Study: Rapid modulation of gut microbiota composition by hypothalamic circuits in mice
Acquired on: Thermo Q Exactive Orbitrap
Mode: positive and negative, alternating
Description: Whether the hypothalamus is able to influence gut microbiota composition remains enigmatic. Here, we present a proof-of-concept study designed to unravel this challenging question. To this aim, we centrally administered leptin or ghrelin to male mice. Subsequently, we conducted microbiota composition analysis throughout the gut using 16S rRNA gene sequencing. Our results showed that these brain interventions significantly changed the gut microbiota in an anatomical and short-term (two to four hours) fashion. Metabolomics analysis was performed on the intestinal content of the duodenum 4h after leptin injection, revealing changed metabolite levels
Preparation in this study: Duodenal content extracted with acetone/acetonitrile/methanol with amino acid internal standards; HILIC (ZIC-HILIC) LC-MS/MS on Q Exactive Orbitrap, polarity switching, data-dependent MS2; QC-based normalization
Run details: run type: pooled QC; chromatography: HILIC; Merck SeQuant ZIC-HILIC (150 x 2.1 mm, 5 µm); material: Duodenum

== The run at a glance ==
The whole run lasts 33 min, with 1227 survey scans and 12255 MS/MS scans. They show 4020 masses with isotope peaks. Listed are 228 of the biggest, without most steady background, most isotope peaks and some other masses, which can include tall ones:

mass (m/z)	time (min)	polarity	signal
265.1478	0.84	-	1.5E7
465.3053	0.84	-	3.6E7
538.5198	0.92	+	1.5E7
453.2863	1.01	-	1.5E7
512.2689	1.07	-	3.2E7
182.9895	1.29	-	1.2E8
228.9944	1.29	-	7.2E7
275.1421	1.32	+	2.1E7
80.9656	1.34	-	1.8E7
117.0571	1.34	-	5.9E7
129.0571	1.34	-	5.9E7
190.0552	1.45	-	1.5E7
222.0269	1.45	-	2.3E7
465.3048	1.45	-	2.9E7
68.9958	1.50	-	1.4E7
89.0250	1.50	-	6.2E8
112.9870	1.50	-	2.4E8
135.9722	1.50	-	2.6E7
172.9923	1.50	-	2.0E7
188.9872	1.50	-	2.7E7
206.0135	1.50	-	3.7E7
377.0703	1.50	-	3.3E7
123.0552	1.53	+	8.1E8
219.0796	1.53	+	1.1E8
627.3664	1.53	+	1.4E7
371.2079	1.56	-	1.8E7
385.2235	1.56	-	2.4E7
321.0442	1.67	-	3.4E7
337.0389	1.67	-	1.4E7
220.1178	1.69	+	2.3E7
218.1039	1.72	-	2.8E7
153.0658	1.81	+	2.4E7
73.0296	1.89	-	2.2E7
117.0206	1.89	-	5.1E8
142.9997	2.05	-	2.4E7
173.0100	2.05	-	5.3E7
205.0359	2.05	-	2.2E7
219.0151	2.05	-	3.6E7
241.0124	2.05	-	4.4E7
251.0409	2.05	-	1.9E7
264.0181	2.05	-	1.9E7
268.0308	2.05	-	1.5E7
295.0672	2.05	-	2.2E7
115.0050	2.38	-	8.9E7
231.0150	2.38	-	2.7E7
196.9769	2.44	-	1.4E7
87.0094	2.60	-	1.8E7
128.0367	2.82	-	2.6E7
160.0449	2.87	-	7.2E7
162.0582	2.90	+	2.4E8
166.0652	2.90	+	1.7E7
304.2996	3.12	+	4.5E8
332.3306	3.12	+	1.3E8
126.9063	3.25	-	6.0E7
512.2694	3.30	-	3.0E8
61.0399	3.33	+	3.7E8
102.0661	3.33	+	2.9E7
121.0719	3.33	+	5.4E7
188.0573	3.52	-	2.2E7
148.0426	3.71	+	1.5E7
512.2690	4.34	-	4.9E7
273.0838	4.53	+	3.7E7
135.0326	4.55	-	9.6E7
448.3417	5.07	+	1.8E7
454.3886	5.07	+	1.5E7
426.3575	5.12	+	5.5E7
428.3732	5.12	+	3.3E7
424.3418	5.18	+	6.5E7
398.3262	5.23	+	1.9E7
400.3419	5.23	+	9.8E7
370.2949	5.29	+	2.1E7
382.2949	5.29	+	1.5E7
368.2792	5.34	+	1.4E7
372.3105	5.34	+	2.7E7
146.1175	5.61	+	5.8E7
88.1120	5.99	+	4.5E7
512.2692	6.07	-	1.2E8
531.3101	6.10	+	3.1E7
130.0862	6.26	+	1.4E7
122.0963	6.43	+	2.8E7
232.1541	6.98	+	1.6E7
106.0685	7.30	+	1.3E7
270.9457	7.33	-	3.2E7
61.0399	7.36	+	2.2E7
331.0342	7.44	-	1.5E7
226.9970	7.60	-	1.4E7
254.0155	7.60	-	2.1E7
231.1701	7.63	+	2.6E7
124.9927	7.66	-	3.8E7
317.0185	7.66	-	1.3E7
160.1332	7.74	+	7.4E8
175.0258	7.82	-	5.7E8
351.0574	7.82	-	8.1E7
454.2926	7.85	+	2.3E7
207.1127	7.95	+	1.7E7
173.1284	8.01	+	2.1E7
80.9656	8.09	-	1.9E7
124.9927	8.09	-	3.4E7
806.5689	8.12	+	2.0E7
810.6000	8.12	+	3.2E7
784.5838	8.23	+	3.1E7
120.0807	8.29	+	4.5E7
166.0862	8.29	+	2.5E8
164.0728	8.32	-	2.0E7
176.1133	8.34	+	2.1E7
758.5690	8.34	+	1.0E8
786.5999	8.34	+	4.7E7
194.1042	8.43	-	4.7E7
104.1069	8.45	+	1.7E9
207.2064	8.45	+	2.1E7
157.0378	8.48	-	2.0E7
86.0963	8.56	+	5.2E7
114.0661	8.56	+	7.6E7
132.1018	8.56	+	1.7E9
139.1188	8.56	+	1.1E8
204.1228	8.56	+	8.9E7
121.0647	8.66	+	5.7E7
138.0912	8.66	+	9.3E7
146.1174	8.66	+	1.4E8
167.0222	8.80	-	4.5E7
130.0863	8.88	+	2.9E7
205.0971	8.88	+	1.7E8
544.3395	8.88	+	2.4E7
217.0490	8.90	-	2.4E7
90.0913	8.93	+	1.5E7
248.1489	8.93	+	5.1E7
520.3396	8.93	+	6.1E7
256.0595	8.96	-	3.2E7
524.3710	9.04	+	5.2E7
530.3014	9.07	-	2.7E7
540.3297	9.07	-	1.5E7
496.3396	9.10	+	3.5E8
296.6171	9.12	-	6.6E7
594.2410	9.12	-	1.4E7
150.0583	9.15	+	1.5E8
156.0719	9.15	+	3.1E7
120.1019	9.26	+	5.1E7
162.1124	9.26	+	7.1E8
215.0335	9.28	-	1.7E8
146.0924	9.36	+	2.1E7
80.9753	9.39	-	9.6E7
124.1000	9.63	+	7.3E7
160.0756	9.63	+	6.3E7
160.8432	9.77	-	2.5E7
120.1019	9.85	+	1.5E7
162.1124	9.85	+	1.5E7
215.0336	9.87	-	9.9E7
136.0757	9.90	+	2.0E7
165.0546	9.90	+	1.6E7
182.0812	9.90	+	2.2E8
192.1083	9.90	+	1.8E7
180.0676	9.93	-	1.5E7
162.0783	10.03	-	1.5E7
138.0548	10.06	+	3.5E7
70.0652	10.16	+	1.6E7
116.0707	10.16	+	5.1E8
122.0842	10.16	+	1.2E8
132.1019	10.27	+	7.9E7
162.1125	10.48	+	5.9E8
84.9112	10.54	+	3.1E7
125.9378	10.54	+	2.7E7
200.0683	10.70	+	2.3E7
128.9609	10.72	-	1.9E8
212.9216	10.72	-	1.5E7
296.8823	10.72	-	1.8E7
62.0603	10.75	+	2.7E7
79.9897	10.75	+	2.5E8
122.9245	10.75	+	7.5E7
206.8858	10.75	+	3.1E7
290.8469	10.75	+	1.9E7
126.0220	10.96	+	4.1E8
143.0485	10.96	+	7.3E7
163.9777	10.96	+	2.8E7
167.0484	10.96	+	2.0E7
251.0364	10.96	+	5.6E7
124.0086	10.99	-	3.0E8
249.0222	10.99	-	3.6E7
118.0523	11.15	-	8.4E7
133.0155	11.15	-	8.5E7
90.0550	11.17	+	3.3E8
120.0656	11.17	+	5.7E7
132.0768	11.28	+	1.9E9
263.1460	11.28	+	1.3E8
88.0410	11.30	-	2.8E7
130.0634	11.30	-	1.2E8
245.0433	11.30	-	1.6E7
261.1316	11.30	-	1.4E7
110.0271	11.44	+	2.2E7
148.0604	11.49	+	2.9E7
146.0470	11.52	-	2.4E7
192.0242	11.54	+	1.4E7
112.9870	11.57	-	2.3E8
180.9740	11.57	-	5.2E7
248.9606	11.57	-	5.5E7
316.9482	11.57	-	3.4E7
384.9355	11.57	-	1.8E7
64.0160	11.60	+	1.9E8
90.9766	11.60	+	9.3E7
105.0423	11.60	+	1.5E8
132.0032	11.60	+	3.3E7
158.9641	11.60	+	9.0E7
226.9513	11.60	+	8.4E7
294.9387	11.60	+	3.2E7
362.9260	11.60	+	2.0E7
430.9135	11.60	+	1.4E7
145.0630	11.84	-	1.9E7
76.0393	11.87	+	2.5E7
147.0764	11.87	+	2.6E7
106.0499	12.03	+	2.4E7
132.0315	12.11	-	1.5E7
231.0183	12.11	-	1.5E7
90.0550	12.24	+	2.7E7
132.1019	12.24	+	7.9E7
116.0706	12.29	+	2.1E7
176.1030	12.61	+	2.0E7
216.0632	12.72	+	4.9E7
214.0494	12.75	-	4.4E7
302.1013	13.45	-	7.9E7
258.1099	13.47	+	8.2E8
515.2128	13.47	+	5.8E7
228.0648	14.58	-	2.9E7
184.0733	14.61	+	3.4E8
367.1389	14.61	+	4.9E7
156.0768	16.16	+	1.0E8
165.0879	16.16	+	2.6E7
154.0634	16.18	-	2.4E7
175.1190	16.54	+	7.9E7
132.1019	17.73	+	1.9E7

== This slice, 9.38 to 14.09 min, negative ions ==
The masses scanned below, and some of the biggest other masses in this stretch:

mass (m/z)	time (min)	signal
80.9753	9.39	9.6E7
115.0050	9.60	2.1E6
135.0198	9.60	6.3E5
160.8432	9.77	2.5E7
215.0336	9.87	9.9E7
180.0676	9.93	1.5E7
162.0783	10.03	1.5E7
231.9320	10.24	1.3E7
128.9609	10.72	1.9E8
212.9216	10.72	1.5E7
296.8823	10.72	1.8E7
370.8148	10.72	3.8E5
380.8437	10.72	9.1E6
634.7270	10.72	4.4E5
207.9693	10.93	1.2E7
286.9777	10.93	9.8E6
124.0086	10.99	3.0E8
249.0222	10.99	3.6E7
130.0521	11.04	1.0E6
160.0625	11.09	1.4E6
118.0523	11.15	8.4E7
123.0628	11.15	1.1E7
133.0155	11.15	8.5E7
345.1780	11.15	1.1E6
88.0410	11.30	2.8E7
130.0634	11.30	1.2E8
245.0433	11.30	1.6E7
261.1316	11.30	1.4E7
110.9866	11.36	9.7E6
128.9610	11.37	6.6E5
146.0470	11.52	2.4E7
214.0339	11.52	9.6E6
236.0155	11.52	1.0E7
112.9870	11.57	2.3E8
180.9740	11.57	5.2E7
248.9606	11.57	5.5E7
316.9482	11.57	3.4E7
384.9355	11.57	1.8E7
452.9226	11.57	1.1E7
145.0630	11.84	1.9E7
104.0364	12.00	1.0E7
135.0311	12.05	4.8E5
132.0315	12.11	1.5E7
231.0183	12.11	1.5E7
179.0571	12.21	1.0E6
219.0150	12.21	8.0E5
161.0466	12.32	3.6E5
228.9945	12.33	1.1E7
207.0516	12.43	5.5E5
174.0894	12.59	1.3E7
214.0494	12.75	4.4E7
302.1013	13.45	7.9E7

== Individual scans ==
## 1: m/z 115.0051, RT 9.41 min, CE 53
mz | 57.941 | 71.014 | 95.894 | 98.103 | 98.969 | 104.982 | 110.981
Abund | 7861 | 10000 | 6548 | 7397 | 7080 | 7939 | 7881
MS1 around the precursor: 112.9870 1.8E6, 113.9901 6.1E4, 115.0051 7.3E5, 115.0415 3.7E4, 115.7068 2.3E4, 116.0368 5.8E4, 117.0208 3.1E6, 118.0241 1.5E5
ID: Reads as inorganic or metal-containing ion. Estimated probability 0.65.

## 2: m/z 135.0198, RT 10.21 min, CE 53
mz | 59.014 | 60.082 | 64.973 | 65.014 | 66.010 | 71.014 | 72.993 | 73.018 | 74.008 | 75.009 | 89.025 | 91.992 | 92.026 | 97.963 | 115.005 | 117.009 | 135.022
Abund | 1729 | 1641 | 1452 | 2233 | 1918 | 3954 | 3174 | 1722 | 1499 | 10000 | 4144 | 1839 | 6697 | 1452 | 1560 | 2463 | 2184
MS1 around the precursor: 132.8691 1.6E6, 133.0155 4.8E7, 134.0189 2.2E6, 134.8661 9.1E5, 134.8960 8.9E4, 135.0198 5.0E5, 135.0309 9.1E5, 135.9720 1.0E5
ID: Fragments with one fitting formula: 59.014 C2H3O2-. The spectrum may be mixed.

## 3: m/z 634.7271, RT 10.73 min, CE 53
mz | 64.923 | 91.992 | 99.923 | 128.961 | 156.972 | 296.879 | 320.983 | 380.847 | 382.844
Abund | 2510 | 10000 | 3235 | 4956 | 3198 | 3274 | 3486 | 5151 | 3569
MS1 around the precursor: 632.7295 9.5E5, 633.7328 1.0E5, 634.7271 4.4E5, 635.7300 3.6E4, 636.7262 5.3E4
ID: Reads as inorganic or metal-containing ion. Estimated probability 0.65.

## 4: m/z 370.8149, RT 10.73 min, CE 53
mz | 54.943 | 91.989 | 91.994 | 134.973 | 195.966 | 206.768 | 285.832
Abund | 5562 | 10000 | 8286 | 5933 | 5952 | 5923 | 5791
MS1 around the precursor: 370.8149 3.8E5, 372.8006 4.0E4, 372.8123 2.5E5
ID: Reads as inorganic or metal-containing ion. Estimated probability 0.65.

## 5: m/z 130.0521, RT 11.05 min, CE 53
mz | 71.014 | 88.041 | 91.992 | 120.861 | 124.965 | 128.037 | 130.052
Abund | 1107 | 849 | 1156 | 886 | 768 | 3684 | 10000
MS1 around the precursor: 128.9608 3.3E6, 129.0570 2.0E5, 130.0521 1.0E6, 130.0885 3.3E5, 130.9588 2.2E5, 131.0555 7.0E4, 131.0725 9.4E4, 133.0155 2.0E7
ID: Precursor loses C2H2O to 88.041. Fragments with one fitting formula: 88.041 C3H6NO2-, 71.014 C3H3O2-.

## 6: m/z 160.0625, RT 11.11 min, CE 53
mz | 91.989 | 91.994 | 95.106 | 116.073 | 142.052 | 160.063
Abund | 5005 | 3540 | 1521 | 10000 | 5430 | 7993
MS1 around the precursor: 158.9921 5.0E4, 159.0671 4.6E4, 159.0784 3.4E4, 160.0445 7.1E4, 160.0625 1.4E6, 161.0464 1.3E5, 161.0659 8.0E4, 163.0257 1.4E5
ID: Precursor loses H2O to 142.052, CO2 to 116.073.

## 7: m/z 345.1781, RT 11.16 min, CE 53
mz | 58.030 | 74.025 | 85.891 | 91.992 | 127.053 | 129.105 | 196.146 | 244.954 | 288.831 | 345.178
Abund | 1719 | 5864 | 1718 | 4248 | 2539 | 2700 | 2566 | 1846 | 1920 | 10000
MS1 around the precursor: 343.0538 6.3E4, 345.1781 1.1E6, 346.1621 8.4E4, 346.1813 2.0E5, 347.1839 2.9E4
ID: Ion formula probably C14H25N4O6-.

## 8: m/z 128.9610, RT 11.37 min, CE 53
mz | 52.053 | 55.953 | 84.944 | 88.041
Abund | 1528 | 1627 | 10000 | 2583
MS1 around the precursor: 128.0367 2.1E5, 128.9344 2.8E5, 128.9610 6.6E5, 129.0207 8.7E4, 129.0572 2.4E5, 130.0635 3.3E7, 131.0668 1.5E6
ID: Reads as inorganic or metal-containing ion. Estimated probability 0.65.

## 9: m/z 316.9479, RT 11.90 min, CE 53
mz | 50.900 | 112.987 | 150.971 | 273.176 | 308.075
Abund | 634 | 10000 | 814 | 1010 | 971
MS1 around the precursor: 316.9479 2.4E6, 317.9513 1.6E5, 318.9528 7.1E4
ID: Reads as inorganic or metal-containing ion. Estimated probability 0.65.

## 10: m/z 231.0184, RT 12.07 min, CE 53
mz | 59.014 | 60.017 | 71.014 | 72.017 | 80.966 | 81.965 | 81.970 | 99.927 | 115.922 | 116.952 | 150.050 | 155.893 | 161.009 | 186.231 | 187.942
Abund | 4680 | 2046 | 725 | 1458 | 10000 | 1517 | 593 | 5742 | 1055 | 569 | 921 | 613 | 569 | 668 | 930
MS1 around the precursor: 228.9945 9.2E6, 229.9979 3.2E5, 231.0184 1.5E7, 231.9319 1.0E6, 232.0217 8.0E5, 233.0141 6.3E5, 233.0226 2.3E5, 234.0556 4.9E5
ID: Fragments with one fitting formula: 71.014 C3H3O2-, 59.014 C2H3O2-.

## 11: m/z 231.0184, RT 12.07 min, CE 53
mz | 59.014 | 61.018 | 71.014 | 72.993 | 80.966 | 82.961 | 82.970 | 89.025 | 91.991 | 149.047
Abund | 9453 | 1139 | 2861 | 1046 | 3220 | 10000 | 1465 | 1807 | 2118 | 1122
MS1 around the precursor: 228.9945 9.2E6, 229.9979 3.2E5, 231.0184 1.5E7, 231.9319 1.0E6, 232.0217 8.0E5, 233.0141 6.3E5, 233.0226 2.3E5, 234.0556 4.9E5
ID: Fragments with one fitting formula: 149.047 C6H5N4O-, 72.993 C2HO3-, 71.014 C3H3O2-, 59.014 C2H3O2-.

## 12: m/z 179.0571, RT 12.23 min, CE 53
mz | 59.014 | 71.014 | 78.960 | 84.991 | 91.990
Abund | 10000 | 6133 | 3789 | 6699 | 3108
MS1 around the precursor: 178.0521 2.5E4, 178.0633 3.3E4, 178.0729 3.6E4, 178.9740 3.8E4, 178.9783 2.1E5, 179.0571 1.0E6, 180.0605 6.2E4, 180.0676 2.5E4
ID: Ion formula probably C7H7N4O2-. Estimated probability 0.52.
Peaks: 71.014: C3H3O2-; 59.014: C2H3O2-
Possible structures for C7H8N4O2 [M-H]- (probability): 0.10 Theophylline, Cn1c(=O)c2[nH]cnc2n(C)c1=O; 0.90 something else

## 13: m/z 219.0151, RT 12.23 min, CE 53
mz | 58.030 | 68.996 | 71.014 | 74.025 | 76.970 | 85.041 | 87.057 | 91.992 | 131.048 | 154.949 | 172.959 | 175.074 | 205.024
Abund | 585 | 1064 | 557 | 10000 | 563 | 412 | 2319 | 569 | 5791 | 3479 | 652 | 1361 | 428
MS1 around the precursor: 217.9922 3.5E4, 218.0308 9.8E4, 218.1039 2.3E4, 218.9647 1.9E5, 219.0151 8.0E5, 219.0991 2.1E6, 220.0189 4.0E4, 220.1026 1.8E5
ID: Fragments with one fitting formula: 71.014 C3H3O2-. The spectrum may be mixed.

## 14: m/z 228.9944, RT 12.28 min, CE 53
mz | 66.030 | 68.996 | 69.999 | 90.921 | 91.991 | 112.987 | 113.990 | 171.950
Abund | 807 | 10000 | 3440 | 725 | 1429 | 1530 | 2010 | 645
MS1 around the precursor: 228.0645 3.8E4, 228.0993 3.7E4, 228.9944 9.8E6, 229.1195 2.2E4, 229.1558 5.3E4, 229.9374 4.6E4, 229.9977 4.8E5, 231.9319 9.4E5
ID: Ion formula probably C4H3F6O4-. This scan alone may not settle the call. Estimated probability 0.82.
Peaks: 68.996: CF3-

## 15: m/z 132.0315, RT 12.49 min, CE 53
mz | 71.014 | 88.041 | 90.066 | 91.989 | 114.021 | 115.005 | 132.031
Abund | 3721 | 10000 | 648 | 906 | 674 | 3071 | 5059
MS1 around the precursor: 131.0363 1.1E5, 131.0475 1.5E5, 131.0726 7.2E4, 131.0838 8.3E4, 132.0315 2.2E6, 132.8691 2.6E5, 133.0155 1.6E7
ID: Precursor loses NH3 to 115.005, CO2 to 88.041. Fragments with one fitting formula: 88.041 C3H6NO2-, 71.014 C3H3O2-.

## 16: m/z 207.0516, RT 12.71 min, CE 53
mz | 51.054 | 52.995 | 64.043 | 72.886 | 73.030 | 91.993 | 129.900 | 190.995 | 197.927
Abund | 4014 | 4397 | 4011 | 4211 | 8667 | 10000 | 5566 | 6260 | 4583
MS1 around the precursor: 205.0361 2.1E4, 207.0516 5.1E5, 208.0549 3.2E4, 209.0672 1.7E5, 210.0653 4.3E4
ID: Ion formula probably C7H11O7-. This scan alone may not settle the call. Much of the strong signal is not assigned to this ion.

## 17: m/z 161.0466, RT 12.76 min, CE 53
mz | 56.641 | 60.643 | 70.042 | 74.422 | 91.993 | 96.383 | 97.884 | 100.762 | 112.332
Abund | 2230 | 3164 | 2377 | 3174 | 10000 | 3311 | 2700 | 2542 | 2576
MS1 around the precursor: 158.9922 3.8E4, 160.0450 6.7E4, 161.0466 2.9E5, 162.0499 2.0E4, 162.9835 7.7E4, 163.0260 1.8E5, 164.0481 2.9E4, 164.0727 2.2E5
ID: Ion formula probably C7H5N4O-. This ion alone may not settle the call. Much of the strong signal is not assigned to this ion.

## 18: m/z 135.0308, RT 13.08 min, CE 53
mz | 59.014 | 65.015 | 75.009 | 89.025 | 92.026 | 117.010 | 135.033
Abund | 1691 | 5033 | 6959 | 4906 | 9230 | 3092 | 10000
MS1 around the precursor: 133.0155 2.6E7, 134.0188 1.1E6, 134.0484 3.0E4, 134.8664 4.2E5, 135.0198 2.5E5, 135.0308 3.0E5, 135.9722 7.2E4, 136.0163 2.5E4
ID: Composition C5H3N4O-; not identified further. The spectrum may be mixed.

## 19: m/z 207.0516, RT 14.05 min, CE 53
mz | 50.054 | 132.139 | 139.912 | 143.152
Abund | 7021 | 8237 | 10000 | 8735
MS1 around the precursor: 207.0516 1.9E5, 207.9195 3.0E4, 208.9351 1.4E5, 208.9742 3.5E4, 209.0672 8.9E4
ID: Ion formula probably C7H11O7-. This scan alone may not settle the call. Much of the strong signal is not assigned to this ion.

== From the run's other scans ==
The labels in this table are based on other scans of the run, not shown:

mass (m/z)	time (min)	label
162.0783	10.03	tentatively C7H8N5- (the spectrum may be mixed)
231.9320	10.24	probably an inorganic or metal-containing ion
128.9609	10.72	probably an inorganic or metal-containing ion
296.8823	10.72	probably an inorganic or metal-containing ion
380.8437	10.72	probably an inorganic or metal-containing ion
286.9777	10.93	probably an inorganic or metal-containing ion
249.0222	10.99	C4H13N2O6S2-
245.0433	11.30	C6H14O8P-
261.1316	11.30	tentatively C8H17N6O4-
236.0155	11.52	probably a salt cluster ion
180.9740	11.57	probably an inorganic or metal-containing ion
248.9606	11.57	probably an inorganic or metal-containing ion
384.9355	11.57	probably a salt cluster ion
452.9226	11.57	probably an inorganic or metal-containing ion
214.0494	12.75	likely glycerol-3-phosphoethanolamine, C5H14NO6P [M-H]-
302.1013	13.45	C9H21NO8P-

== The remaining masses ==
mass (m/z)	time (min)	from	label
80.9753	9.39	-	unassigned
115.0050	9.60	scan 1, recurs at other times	probably an inorganic or metal-containing ion (perhaps background, or a peak's tail)
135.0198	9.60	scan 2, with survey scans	probably an isotope peak of 133.0155
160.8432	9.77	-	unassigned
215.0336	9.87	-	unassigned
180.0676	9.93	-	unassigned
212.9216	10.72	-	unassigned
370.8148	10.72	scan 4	probably an inorganic or metal-containing ion
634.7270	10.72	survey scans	probably an isotope peak of 632.7288
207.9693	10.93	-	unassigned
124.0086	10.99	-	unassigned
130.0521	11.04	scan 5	unassigned
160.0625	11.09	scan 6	unassigned
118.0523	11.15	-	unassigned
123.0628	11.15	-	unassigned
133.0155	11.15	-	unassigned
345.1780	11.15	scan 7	tentatively C14H25N4O6-
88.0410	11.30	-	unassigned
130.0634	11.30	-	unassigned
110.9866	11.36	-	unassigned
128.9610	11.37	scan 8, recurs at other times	probably an inorganic or metal-containing ion (perhaps background, or a peak's tail)
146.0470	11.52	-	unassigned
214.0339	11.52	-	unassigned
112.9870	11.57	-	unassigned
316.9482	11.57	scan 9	probably an inorganic or metal-containing ion
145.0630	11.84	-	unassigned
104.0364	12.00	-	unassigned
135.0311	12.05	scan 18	probably C5H3N4O- (the spectrum may be mixed)
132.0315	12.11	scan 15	unassigned
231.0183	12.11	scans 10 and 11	unassigned
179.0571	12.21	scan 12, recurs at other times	tentatively C7H7N4O2- (perhaps background, or a peak's tail)
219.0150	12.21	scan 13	unassigned
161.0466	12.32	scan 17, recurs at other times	tentatively C7H5N4O- (the spectrum may be mixed) (perhaps background, or a peak's tail)
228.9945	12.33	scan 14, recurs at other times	tentatively C4H3F6O4- (perhaps background, or a peak's tail)
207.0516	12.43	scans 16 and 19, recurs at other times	tentatively C7H11O7- (the spectrum may be mixed) (perhaps background, or a peak's tail)
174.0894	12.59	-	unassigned